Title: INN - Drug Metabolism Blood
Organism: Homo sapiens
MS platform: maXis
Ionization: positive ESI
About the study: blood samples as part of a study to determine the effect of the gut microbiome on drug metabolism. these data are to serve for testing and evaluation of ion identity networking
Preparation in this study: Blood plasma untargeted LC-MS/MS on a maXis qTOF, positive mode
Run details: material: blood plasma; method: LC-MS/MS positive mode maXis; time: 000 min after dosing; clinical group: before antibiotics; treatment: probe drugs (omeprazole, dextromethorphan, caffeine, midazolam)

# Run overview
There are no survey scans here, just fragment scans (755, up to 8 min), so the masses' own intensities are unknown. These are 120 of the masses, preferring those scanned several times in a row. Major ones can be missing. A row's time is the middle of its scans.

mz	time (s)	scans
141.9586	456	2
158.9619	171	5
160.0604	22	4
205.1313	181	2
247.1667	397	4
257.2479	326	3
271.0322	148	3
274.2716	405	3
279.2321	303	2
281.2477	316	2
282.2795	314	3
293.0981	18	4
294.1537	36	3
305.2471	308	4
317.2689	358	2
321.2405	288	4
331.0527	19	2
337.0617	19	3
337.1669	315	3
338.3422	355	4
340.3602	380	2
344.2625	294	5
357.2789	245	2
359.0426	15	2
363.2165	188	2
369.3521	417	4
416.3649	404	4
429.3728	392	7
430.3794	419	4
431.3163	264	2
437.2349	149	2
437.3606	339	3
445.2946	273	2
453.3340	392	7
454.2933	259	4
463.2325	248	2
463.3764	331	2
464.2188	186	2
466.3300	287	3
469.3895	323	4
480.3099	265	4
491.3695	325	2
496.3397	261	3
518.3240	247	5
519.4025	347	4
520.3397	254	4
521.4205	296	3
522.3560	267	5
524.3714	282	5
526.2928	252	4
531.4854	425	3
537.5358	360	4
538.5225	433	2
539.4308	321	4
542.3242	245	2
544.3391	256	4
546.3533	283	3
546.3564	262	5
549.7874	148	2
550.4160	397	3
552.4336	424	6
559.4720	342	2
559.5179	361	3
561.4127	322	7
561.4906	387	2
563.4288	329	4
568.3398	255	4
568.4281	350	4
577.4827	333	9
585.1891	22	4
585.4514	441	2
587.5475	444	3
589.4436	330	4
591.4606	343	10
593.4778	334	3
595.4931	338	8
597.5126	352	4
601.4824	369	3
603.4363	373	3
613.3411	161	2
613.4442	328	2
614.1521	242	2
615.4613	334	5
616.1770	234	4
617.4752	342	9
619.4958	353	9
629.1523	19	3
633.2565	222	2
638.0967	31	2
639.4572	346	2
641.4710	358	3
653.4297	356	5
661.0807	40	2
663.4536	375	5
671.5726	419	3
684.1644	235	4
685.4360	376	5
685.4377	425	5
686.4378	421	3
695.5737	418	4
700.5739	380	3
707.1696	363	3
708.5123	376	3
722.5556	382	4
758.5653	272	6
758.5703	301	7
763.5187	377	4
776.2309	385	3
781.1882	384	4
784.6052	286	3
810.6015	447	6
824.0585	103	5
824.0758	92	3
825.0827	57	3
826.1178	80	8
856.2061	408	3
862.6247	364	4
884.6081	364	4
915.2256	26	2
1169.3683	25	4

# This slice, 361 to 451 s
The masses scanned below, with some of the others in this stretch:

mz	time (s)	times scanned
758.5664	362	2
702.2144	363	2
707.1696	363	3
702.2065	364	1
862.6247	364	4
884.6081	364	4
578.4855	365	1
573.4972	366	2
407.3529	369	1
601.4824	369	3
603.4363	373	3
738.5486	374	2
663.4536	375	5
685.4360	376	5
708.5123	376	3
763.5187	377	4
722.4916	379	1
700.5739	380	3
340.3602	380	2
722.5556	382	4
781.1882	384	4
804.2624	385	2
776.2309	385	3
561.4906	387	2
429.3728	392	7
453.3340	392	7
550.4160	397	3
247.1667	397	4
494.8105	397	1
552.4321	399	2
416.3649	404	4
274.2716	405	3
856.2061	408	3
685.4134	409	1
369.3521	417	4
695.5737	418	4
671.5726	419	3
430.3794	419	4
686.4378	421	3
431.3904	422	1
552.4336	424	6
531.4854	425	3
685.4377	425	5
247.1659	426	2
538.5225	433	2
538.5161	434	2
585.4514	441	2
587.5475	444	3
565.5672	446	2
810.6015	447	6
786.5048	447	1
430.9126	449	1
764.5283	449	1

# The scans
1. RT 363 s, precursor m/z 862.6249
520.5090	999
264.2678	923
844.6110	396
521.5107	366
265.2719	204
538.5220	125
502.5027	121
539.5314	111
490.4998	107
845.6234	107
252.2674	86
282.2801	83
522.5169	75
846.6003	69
Losses from the precursor: H2O to 844.6110. Fragments: 844.6110 C46H86NO12+, 520.5090 C34H66NO2+, 264.2678 C18H34N+. A weak lead: Hex2Cer 34:1;O2, C46H87NO13, [M+H]+. Estimated probability 0.60.

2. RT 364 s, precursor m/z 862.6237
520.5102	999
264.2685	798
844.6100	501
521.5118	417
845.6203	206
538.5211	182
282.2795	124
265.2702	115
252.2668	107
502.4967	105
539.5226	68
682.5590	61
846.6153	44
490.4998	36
Peaks explained: 538.5211 C34H68NO3+, 520.5102 C34H66NO2+, 282.2795 C18H36NO+, 264.2685 C18H34N+. C46H87NO13, seen as [M+H]+: Hex2Cer 18:1;O2/16:0. Belongs to dihexosylceramide.

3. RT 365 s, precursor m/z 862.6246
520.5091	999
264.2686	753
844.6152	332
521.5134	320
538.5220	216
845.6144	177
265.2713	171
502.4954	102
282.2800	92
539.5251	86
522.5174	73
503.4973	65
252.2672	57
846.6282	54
Diagnostic: 264.2686 d18:1 sphingoid base. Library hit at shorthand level: Hex2Cer 18:1;O2/16:0 | C46H87NO13 | [M+H]+. Belongs to dihexosylceramide.

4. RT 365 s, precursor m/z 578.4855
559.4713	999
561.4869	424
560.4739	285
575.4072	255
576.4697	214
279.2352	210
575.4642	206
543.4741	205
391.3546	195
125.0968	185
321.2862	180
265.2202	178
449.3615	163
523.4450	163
Best ion formula, uncertain: C36H65O5+. The selected precursor is its M+1 isotope peak.

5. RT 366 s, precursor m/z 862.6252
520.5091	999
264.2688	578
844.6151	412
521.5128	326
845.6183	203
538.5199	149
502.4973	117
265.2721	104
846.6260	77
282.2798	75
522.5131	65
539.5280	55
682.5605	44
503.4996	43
Fragments: 844.6151 C46H86NO12+, 538.5199 C34H68NO3+, 520.5091 C34H66NO2+, 264.2688 C18H34N+. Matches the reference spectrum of Hex2Cer 18:1;O2/16:0: C46H87NO13, ion [M+H]+. (dihexosylceramide)

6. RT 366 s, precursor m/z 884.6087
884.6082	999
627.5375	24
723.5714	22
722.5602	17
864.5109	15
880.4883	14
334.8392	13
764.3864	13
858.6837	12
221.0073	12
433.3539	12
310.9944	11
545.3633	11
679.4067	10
Elutes with scan 2, and the two masses fit one molecule, C46H87NO13, as [M+H]+ there and [M+Na]+ here. So this ion is probably C46H87NNaO13+.

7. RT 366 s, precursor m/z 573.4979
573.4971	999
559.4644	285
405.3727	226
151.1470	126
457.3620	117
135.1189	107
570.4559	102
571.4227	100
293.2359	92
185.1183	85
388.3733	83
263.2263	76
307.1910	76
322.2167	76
Formula: undetermined. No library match.

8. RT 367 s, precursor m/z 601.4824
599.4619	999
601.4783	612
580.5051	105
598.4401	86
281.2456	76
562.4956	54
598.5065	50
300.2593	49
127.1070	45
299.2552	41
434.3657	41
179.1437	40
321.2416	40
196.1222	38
Best ion formula, uncertain: C38H65O5+.

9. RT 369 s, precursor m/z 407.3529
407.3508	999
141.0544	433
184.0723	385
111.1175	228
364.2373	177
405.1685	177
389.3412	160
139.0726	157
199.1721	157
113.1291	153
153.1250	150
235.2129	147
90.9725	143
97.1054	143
Losses from the precursor: H2O to 389.3412. Small ions: 141.0544 C7H9O3+. Formula: undetermined. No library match.

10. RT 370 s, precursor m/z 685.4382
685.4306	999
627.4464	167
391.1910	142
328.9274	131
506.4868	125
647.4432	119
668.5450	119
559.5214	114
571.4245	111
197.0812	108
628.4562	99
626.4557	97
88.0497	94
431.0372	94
Best ion formula, uncertain: C42H63NaO4P+. Another ion of the same compound would help confirm this.

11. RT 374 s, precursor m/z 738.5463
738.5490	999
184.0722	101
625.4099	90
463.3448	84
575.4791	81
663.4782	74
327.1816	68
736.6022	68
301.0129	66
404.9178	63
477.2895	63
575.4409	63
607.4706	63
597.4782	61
Peaks explained: 575.4409 C32H64O6P+, 184.0722 C5H15NO4P+. ether phosphatidylcholine; PC O-34:5; C42H76NO7P; [M+H]+.

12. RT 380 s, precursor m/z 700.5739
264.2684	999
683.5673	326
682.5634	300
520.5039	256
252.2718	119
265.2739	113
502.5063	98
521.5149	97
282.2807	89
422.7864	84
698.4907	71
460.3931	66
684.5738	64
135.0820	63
Peaks explained: 682.5634 C40H76NO7+, 264.2684 C18H34N+. HexCer 18:1;O2/16:0, C40H77NO8, [M+H]+; hexosylceramide by its class-specific fragments.

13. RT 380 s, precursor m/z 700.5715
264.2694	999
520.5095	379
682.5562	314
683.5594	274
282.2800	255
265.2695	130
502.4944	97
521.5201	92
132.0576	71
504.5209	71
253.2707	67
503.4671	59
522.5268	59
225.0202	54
Peaks explained: 520.5095 C34H66NO2+, 282.2800 C18H36NO+, 264.2694 C18H34N+. Level 3: HexCer 18:1;O2/16:0 | C40H77NO8 | [M+H]+. Double-bond positions are not determined.

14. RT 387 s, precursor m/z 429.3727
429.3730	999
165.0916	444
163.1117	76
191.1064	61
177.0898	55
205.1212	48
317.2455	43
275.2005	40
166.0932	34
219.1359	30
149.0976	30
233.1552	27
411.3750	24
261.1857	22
Peaks explained: 191.1064 C12H15O2+, 177.0898 C11H13O2+, 165.0916 C10H13O2+, 163.1117 C11H15O+. Ion formula C29H49O2+; adduct and structure open. Estimated probability 0.98. Likely class: Prenol lipids.
Possible structures for C29H48O2 [M+H]+ (probability):
- Cc1c(C)c2c(c(C)c1O)CCC(C)(C=CCC(C)CCCC(C)CCCC(C)C)O2: 0.26
- none of these: 0.74

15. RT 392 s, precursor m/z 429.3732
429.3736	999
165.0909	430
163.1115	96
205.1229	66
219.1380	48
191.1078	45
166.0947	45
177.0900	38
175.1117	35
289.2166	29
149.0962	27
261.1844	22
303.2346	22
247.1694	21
Fragments: 165.0909 C10H13O2+, 163.1115 C11H15O+. Ion formula C29H49O2+; adduct and structure open. Estimated probability 0.98. Likely class: Prenol lipids.

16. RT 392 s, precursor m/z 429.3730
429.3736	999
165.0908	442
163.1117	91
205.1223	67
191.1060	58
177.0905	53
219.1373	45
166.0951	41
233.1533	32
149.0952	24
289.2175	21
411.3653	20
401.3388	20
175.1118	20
Fragment formulas: 205.1223 C13H17O2+, 165.0908 C10H13O2+, 163.1117 C11H15O+. Ion formula C29H49O2+; adduct and structure open. Estimated probability 0.99. Likely class: Prenol lipids.

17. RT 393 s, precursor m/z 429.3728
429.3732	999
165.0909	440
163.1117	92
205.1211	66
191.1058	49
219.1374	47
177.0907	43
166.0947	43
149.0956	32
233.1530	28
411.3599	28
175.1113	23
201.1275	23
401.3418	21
Fragment formulas: 205.1211 C13H17O2+, 165.0909 C10H13O2+, 163.1117 C11H15O+. Ion formula C29H49O2+; adduct and structure open. Estimated probability 0.99. Likely class: Prenol lipids.

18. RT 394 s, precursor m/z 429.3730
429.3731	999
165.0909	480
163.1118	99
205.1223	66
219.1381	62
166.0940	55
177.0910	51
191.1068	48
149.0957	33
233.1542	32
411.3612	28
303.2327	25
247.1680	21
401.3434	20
Fragment formulas: 219.1381 C14H19O2+, 205.1223 C13H17O2+, 165.0909 C10H13O2+, 163.1118 C11H15O+. Ion formula C29H49O2+; adduct and structure open. Estimated probability 0.98. Likely class: Prenol lipids.

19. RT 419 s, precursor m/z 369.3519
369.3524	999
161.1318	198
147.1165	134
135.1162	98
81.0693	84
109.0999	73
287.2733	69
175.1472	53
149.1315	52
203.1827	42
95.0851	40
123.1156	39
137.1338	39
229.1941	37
Fragments: 287.2733 C21H35+, 175.1472 C13H19+, 161.1318 C12H17+, 147.1165 C11H15+, 135.1162 C10H15+, 81.0693 C6H9+. Ion formula C27H45+; adduct and structure open. Estimated probability 1.00. Likely class: Steroids and steroid derivatives.

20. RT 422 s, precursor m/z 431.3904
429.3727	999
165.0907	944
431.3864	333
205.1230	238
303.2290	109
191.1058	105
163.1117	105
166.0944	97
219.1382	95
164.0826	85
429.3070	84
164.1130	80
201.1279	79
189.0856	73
Fragments: 205.1230 C13H17O2+, 191.1058 C12H15O2+, 165.0907 C10H13O2+. Ion C29H51O2+, likely [M+H]+ of C29H50O2; structure open. Estimated probability 0.93. Likely class: Prenol lipids.
Possible structures for C29H50O2 [M+H]+ (probability):
- alpha-Tocopherol, Cc1c(C)c2c(c(C)c1O)CCC(C)(CCCC(C)CCCC(C)CCCC(C)C)O2: 0.24
- 2-hexadecyl-2,5,7,8-tetramethyl-3,4-dihydrochromen-6-ol, CCCCCCCCCCCCCCCCC1(C)CCc2c(C)c(O)c(C)c(C)c2O1: 0.14
- Cc1c(C)c2c(c(C)c1O)CC(CCCC(C)CCCC(C)CCCC(C)C)C(C)O2: 0.12
- CCc1c(O)cc(C)c2c1CCC(C)(CCCC(C)CCCC(C)CCCC(C)C)O2: 0.07
- CC(=CCCC(C)CCCC(C)CCCC(C)C)CCc1c(C)c(O)c(C)c(C)c1O: 0.04
- none of these: 0.39

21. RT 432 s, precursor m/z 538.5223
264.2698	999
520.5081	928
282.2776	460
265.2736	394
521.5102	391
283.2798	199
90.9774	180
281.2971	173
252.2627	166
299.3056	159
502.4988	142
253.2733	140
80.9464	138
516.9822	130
The fragments point to ceramide: Cer 18:1;O2/16:0, C34H67NO3, [M+H]+. Double-bond positions are not determined.

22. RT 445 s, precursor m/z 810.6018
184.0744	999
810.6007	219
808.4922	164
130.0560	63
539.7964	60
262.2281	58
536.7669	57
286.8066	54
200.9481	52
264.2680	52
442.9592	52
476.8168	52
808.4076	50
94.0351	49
Level 3: PC 38:4 | C46H84NO8P | [M+H]+.

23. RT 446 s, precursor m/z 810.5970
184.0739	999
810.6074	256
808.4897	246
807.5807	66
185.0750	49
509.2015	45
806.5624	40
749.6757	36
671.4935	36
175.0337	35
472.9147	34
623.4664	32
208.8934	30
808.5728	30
PC 38:4, C46H84NO8P, [M+H]+; phosphatidylcholine by its class-specific fragments.

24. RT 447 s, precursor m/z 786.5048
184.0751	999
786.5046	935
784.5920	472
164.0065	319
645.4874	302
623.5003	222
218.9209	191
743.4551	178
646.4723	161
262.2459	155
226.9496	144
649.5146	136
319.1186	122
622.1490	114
Losses from the precursor: C2H8NO4P to 645.4874. Fragment formulas: 649.5146 C41H70NaO4+, 184.0751 C12H10NO+. Best ion formula, uncertain: C43H74NNaO8P+.

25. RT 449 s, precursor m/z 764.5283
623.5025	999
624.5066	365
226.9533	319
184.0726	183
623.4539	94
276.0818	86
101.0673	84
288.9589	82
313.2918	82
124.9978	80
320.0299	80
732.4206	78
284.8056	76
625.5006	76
Formula: undetermined. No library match.

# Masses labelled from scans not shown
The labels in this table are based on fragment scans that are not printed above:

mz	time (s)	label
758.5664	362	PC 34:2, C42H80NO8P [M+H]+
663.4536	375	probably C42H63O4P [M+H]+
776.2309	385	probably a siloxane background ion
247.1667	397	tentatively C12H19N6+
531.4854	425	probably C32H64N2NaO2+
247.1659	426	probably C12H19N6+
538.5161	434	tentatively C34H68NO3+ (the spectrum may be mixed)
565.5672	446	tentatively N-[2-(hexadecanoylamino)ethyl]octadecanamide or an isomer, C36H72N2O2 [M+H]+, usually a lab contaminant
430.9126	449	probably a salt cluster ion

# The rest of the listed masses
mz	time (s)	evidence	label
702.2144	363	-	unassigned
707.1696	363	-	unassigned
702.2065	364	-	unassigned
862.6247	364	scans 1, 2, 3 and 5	putatively Hex2Cer 18:1;O2/16:0, C46H87NO13 [M+H]+
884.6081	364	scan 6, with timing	probably [M+Na]+ of the molecule that gives 862.6247 (putatively Hex2Cer 18:1;O2/16:0)
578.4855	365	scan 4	perhaps an isotope peak of C36H65O5+
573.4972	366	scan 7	unassigned
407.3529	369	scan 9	unassigned
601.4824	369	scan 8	tentatively C38H65O5+
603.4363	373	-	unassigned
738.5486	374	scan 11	PC O-34:5, C42H76NO7P [M+H]+
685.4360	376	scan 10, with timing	probably [M+Na]+ of the molecule that gives 663.4536 (C42H63O4P)
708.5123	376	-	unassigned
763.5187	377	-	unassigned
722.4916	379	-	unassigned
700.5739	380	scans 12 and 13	HexCer 18:1;O2/16:0, C40H77NO8 [M+H]+
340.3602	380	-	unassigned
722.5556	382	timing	probably [M+Na]+ of the molecule that gives 700.5739 (HexCer 18:1;O2/16:0)
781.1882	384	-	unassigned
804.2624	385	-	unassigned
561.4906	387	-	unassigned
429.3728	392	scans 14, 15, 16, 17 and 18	C29H49O2+
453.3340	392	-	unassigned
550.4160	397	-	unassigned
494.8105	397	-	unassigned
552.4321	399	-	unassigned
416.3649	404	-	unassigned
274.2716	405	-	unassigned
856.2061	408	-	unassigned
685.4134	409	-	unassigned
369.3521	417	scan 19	C27H45+
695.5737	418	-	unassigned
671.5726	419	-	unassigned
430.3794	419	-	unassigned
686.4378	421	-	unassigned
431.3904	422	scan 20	probably C29H50O2 [M+H]+
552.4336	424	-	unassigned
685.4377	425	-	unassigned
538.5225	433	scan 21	Cer 18:1;O2/16:0, C34H67NO3 [M+H]+
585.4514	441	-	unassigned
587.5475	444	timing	probably [M+Na]+ of the molecule that gives 565.5672 (tentatively N-[2-(hexadecanoylamino)ethyl]octadecanamide or an isomer), usually a lab contaminant
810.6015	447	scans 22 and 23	PC 38:4, C46H84NO8P [M+H]+
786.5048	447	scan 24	tentatively C43H74NNaO8P+
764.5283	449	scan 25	unassigned

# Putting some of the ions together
- At 364 s, 2 masses probably come from one molecule, putatively Hex2Cer 18:1;O2/16:0 (C46H87NO13): 862.6247 [M+H]+ and 884.6081 [M+Na]+.
- At 375 s, 2 masses probably come from one molecule, C42H63O4P: 663.4536 [M+H]+ and 685.4360 [M+Na]+.
- At 380 s, 2 masses probably come from one molecule, HexCer 18:1;O2/16:0 (C40H77NO8): 700.5739 [M+H]+ and 722.5556 [M+Na]+.
- At 446 s, 2 masses probably come from one molecule, tentatively N-[2-(hexadecanoylamino)ethyl]octadecanamide or an isomer (C36H72N2O2), usually a lab contaminant: 565.5672 [M+H]+ and 587.5475 [M+Na]+.